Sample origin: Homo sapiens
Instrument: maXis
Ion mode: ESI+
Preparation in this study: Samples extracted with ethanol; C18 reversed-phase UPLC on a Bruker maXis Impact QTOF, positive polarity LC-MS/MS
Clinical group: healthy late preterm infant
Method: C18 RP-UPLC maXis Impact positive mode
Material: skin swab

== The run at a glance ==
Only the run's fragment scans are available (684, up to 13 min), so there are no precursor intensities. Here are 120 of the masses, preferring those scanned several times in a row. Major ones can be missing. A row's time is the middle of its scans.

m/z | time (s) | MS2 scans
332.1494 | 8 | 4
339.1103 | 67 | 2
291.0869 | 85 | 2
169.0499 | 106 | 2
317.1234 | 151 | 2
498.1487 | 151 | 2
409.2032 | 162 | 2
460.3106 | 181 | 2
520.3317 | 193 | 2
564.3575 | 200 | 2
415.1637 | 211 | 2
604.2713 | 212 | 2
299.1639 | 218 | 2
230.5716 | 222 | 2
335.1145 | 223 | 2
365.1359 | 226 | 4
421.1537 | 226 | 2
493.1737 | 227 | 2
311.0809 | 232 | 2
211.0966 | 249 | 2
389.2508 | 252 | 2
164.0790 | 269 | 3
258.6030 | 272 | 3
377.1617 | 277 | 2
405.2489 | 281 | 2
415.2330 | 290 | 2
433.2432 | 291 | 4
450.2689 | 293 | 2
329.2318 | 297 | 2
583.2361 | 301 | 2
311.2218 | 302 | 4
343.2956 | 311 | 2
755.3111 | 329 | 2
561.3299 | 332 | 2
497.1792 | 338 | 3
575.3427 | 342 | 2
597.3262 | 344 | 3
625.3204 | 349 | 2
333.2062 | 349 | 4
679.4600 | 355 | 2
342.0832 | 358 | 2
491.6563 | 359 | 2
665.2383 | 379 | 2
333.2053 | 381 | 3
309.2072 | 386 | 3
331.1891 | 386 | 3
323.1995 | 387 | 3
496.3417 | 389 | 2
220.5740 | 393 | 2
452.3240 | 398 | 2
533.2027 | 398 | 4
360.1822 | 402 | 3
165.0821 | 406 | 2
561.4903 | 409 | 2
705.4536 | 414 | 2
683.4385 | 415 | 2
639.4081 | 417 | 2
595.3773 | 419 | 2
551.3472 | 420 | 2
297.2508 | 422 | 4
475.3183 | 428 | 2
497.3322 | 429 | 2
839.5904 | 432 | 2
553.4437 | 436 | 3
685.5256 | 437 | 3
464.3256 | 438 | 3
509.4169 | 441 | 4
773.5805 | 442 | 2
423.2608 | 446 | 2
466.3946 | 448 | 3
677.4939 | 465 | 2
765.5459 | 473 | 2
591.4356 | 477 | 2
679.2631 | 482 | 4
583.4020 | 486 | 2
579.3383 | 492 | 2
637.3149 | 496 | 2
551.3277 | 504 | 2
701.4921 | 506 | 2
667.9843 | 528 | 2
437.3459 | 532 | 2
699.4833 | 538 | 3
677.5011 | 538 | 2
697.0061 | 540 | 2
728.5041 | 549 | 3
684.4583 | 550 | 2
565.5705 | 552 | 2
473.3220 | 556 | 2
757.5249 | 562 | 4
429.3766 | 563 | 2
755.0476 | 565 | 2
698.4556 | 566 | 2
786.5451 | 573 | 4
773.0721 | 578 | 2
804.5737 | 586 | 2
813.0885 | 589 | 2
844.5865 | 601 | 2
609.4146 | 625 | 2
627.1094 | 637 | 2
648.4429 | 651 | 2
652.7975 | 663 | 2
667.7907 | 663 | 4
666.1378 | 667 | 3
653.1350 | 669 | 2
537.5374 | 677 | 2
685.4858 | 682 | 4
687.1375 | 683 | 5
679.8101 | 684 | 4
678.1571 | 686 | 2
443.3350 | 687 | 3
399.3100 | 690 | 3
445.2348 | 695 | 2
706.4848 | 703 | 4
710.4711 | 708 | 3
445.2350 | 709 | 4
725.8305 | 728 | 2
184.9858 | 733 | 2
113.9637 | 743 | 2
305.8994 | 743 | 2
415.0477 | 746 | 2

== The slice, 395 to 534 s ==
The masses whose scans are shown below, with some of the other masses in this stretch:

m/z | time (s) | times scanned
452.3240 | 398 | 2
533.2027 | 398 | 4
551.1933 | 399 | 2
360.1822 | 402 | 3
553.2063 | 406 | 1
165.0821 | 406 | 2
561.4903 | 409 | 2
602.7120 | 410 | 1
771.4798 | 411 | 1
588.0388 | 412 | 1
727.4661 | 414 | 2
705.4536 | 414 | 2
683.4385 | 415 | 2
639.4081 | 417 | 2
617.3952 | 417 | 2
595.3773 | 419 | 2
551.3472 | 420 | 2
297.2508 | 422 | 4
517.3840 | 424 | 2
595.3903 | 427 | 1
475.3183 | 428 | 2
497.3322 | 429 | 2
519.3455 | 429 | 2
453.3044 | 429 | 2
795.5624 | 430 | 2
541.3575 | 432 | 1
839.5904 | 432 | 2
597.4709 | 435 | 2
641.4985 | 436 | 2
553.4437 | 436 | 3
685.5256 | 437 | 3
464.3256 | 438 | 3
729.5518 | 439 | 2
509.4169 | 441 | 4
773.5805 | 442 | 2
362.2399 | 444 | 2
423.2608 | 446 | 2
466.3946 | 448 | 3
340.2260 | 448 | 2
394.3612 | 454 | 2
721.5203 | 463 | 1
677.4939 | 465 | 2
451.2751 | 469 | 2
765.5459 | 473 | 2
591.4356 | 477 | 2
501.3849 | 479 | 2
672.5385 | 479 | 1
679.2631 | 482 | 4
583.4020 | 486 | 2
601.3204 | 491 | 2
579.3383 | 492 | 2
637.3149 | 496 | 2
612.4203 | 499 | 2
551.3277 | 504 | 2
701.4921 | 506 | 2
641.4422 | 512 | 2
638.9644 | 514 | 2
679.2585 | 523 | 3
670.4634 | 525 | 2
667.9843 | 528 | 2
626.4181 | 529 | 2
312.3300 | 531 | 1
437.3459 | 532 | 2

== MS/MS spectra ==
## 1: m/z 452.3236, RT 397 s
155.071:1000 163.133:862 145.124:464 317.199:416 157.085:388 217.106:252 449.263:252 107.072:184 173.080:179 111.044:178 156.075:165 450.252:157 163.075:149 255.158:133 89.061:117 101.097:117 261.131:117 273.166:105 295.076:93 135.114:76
Likely Bis[2-(2-butoxyethoxy)ethyl] hexandioate, CCCCOCCOCCOC(=O)CCCCC(=O)OCCOCCOCCCC (C22H42O8, [M+NH4]+).
Annotated peaks:
- 89.061 C4H9O2+
- 101.097 C6H13O+ (*CCOCCCC)
- 111.044 C6H7O2+
- 145.124 C8H17O2+ (*CCOCCOCCCC)
- 155.071 C8H11O3+
- 157.085 C8H13O3+
- 163.075 C10H11O2+
- 163.133 C8H19O3+ (*OCCOCCOCCCC)
- 173.080 C8H13O4+
- 217.106 C10H17O5+
Ranked candidates for C22H42O8 [M+NH4]+:
- Bis[2-(2-butoxyethoxy)ethyl] hexandioate, CCCCOCCOCCOC(=O)CCCCC(=O)OCCOCCOCCCC 0.71
- bis[2-[2-(2-methylpropoxy)ethoxy]ethyl] hexanedioate, CC(C)COCCOCCOC(=O)CCCCC(=O)OCCOCCOCC(C)C 0.07
- bis[2-(2-butoxyethoxy)ethyl] 3-methylpentanedioate, CCCCOCCOCCOC(=O)CC(C)CC(=O)OCCOCCOCCCC 0.03
- something else 0.19

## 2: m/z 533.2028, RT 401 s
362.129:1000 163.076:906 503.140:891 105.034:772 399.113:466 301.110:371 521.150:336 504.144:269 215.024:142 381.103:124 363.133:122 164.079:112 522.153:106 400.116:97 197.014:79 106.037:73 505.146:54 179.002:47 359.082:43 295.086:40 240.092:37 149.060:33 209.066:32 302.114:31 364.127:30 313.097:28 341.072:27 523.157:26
Best ion formula, uncertain: C26H26FN8O4+. This spectrum alone may not be enough to confirm it.
Ranked candidates for C26H25FN8O4 [M+H]+:
- C#CCN(Cc1cc2c(=O)[nH]c(C)nc2cc1C)c1ccc(C(=O)NC(CCc2nn[nH]n2)C(=O)O)c(F)c1 0.50
- something else 0.50

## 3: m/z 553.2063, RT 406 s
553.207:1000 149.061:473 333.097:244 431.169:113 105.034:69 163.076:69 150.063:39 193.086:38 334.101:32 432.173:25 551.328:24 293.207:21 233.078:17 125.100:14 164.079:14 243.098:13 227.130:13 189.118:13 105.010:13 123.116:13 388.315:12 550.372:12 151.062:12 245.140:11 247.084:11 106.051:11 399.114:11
C28H34NaO10+; most likely C28H34O10 as [M+Na]+. No structure assigned.
Annotated peaks:
- 105.034 C7H5O+
- 149.061 C9H9O2+
- 163.076 C10H11O2+
- 193.086 C11H13O3+
- 553.207 precursor

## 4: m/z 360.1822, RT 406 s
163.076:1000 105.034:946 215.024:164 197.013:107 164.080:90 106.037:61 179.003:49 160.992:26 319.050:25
[M+NH4]+ of C20H22O5; best candidate, uncertain: Di(propylene glycol) dibenzoate, CC(COCC(C)OC(=O)c1ccccc1)OC(=O)c1ccccc1. Likely class: Benzene and substituted derivatives.
Annotated peaks:
- 105.034 C7H5O+
- 163.076 C10H11O2+
Ranked candidates for C20H22O5 [M+NH4]+:
- Di(propylene glycol) dibenzoate, CC(COCC(C)OC(=O)c1ccccc1)OC(=O)c1ccccc1 0.62
- 2-(2-benzoyloxypropoxy)propyl benzoate, CC(COC(=O)c1ccccc1)OCC(C)OC(=O)c1ccccc1 0.14
- 2-(1-benzoyloxypropan-2-yloxy)propyl benzoate, CC(COC(=O)c1ccccc1)OC(C)COC(=O)c1ccccc1 0.06
- 3-(3-benzoyloxypropoxy)propyl benzoate, O=C(OCCCOCCCOC(=O)c1ccccc1)c1ccccc1 0.04
- something else 0.14

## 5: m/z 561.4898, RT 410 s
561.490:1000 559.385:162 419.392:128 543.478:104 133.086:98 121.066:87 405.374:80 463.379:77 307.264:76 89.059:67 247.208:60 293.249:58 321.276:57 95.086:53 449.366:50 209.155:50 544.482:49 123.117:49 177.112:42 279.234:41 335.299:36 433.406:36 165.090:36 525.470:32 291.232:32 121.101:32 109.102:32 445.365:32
Best ion formula, uncertain: C36H65O4+. Likely class: Fatty Acyls.
Annotated peaks:
- 95.086 C7H11+
- 109.102 C8H13+
- 121.066 C8H9O+
- 121.101 C9H13+
- 123.117 C9H15+
- 165.090 C10H13O2+
- 209.155 C13H21O2+
- 247.208 C17H27O+
- 279.234 C18H31O2+
- 291.232 C19H31O2+
- 293.249 C19H33O2+
- 307.264 C20H35O2+
- 321.276 C21H37O2+
- 335.299 C22H39O2+
- 405.374 C27H49O2+
- 419.392 C28H51O2+
- 433.406 C29H53O2+
- 445.365 C29H49O3+
- 449.366 C28H49O4+
- 463.379 C29H51O4+ (C7H14 lost)
- 525.470 C36H61O2+ (2 H2O lost)
- 543.478 C36H63O3+ (H2O lost)
- 561.490 precursor

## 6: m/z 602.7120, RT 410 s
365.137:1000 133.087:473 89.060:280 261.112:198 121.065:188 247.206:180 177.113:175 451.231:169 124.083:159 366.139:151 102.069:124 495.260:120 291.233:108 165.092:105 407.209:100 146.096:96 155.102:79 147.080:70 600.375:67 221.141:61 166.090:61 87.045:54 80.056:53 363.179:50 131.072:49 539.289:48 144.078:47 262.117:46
Small ions: 89.060 C4H9O2+, 87.045 C4H7O2+. No confident formula. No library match.

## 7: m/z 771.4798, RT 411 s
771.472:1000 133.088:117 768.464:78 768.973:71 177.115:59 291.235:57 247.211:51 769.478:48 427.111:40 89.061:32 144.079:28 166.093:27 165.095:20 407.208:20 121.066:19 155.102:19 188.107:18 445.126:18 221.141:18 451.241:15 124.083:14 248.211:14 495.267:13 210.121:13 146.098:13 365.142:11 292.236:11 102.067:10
Small ions: 89.061 C4H9O2+. No confident formula. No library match.

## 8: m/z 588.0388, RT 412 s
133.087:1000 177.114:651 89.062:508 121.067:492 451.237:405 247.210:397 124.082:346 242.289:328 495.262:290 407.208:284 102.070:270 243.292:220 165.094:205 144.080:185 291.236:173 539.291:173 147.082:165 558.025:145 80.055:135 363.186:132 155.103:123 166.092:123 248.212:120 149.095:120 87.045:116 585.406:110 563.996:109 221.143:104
Losses from the precursor: CH2O to 558.025. Small ions: 87.045 C4H7O2+. No confident formula. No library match.

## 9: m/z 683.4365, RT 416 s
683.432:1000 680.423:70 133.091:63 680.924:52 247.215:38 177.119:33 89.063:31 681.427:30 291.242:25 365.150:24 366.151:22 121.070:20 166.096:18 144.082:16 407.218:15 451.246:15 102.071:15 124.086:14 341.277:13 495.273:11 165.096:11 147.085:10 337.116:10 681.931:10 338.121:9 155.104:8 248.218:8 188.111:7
Best ion formula, uncertain: C35H64NaO11+. This scan alone may not settle the call.

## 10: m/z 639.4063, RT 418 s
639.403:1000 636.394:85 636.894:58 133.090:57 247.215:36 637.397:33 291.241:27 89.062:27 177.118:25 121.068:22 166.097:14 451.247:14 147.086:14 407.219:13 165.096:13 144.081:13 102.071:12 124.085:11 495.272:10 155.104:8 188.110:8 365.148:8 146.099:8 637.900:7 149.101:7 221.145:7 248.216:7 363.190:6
Best ion formula, uncertain: C33H60NaO10+. This scan alone may not settle the call.

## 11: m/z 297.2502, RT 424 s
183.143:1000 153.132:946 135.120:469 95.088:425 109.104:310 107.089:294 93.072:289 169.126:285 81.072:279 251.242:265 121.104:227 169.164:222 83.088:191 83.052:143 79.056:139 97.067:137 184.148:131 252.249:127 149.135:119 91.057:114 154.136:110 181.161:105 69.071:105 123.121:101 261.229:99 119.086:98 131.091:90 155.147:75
Losses from the precursor: CH2O2 to 251.242. Small ions: 93.072 C7H9+, 79.056 C6H7+, 69.071 C5H9+. No confident formula. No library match.

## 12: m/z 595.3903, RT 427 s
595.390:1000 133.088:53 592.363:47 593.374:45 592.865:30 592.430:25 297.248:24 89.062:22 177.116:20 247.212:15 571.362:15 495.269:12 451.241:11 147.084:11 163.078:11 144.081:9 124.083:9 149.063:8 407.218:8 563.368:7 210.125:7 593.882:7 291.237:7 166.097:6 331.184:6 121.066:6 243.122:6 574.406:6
Losses from the precursor: CH4O to 563.368. Small ions: 89.062 C4H9O2+. No confident formula. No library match.

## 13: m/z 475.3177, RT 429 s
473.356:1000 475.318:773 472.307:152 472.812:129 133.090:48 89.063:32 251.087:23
Best ion formula, uncertain: C27H43N2O5+. This spectrum alone may not be enough to confirm it. Some main peaks are unassigned, so the spectrum may be mixed.

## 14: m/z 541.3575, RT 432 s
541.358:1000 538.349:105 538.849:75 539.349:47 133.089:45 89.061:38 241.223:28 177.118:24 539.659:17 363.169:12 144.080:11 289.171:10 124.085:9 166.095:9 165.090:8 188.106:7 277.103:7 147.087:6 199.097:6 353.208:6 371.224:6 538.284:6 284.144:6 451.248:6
Best ion formula, uncertain: C26H53O11+. This spectrum alone may not be enough to confirm it.

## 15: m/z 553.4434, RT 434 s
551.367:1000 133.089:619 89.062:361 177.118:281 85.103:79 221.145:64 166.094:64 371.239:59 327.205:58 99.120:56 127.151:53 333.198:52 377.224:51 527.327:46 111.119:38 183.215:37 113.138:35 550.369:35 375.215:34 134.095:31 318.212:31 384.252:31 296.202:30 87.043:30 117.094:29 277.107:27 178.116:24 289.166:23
Best ion formula, uncertain: C28H61N2O8+. Another ion of the same compound would help confirm this. Some main peaks are unassigned, so the spectrum may be mixed.

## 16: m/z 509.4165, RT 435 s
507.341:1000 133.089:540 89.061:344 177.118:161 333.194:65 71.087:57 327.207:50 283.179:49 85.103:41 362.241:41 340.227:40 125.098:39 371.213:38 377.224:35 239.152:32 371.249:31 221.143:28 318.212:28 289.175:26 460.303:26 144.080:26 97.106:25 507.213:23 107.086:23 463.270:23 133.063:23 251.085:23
Small ions: 89.061 C4H9O2+, 71.087 C5H11+. No confident formula. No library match.

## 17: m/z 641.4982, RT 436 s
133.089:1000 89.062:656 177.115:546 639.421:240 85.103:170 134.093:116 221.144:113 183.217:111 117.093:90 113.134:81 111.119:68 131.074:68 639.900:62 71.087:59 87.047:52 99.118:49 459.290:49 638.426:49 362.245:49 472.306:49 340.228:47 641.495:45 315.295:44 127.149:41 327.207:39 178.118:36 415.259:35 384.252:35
Small ions: 117.093 C6H13O2+, 113.134 C8H17+, 111.119 C8H15+, 89.062 C4H9O2+, 85.103 C6H13+, 71.087 C5H11+. No confident formula. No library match.

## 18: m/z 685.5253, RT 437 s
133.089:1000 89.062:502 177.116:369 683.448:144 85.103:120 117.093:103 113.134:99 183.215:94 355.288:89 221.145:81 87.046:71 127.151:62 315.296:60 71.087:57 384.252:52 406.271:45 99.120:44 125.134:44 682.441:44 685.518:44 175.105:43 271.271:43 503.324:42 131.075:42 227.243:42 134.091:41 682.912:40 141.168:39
Small ions: 117.093 C6H13O2+, 113.134 C8H17+, 71.087 C5H11+. No confident formula. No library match.

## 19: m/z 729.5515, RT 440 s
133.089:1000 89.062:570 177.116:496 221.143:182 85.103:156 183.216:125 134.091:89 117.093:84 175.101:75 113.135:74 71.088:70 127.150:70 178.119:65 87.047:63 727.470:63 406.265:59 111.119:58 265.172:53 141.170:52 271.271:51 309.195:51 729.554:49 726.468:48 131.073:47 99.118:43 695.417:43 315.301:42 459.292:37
Small ions: 127.150 C9H19+, 117.093 C6H13O2+, 89.062 C4H9O2+. No confident formula. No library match.

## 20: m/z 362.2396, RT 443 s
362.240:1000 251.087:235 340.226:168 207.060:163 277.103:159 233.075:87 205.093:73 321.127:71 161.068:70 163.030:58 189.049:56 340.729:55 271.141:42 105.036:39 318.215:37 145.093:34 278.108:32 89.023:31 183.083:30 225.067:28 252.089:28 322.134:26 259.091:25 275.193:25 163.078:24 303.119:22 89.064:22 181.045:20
Likely calcium adduct ion: CaC17H39N2OCl+.

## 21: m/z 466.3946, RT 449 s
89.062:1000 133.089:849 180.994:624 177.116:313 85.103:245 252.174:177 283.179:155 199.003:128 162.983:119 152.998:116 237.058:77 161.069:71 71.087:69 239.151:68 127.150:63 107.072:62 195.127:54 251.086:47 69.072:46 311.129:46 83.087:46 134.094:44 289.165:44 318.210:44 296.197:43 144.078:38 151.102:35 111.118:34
Small ions: 127.150 C9H19+, 89.062 C4H9O2+, 85.103 C6H13+, 71.087 C5H11+. No confident formula. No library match.

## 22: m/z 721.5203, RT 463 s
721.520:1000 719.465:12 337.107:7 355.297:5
Best ion formula, uncertain: C40H74NaO9+. Another ion of the same compound would help confirm this.

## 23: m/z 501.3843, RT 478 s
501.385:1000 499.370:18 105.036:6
Best ion formula, uncertain: C34H49N2O+.

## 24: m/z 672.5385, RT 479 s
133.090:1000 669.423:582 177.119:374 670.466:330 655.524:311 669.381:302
Best ion formula, uncertain: C38H74NO8+. This scan alone may not settle the call.

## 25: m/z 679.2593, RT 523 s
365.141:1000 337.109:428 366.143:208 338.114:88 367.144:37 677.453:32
Formula candidates: C33H43O15+, score 0.39; C31H44NaO15+, score 0.10. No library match.

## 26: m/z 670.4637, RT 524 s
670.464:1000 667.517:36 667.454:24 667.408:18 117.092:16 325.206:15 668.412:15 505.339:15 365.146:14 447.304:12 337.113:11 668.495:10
Best ion formula, uncertain: C38H65NNaO7+. Another ion of the same compound would help confirm this.

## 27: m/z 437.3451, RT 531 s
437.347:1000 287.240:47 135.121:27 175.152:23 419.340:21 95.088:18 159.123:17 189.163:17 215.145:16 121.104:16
Composition C30H45O2+; not identified further. This scan alone may not settle the call.

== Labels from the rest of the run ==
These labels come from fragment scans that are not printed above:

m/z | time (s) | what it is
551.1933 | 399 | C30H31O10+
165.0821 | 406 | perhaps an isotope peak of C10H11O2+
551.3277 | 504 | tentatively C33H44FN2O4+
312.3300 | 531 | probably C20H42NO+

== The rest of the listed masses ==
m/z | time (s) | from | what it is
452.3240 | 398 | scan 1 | likely Bis[2-(2-butoxyethoxy)ethyl] hexandioate, C22H42O8 [M+NH4]+, usually a lab contaminant
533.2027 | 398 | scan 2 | tentatively C26H26FN8O4+
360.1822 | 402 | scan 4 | tentatively Di(propylene glycol) dibenzoate, C20H22O5 [M+NH4]+, usually a lab contaminant
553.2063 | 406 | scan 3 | probably C28H34O10 [M+Na]+
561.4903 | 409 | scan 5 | tentatively C36H65O4+
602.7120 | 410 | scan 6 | unlabelled
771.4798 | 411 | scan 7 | unlabelled
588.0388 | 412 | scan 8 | unlabelled
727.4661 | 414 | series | likely a PEG-type polymer or detergent, in a series 44.026 Da apart in neutral mass
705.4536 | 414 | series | likely a PEG-type polymer or detergent, in a series 44.026 Da apart in neutral mass
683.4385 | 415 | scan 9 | tentatively C35H64NaO11+, in a PEG-type series, so probably a contaminant
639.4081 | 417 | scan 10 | tentatively C33H60NaO10+, in a PEG-type series, so probably a contaminant
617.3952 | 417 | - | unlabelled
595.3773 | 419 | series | likely a PEG-type polymer or detergent, in a series 44.026 Da apart in neutral mass
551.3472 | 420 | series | likely a PEG-type polymer or detergent, in a series 44.026 Da apart in neutral mass
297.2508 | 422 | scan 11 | unlabelled
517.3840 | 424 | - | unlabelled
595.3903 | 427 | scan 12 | unlabelled
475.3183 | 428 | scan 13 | tentatively C27H43N2O5+ (the spectrum may be mixed)
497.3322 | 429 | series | likely a PEG-type polymer or detergent, in a series 44.026 Da apart in neutral mass
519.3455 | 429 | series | likely a PEG-type polymer or detergent, in a series 44.026 Da apart in neutral mass
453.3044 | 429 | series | likely a PEG-type polymer or detergent, in a series 44.026 Da apart in neutral mass
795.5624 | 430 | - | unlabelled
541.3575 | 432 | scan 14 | tentatively C26H53O11+, in a PEG-type series, so probably a contaminant
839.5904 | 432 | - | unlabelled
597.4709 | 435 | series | likely a PEG-type polymer or detergent, in a series 44.026 Da apart in neutral mass
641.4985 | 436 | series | likely a PEG-type polymer or detergent, in a series 44.026 Da apart in neutral mass
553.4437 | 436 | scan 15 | tentatively C28H61N2O8+ (the spectrum may be mixed)
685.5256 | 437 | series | likely a PEG-type polymer or detergent, in a series 44.026 Da apart in neutral mass
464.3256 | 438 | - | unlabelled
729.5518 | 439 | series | likely a PEG-type polymer or detergent, in a series 44.026 Da apart in neutral mass
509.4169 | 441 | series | likely a PEG-type polymer or detergent, in a series 44.026 Da apart in neutral mass
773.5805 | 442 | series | likely a PEG-type polymer or detergent, in a series 44.026 Da apart in neutral mass
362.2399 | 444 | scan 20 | probably a calcium adduct ion
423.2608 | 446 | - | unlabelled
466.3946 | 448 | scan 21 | unlabelled
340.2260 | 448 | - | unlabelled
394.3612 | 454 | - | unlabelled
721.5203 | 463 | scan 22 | tentatively C40H74NaO9+
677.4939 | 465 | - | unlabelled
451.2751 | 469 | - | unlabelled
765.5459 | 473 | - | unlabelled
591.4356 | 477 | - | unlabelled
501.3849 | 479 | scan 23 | tentatively C34H49N2O+
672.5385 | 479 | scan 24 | tentatively C38H74NO8+
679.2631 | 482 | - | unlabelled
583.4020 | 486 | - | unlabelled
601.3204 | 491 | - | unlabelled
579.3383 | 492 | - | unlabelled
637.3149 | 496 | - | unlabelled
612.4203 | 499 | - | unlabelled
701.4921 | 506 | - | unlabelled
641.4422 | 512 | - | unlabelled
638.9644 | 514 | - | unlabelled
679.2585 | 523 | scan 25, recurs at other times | unlabelled (perhaps background, or a peak's tail)
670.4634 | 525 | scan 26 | tentatively C38H65NNaO7+
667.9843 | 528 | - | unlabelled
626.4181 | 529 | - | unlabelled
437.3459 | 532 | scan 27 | probably C30H45O2+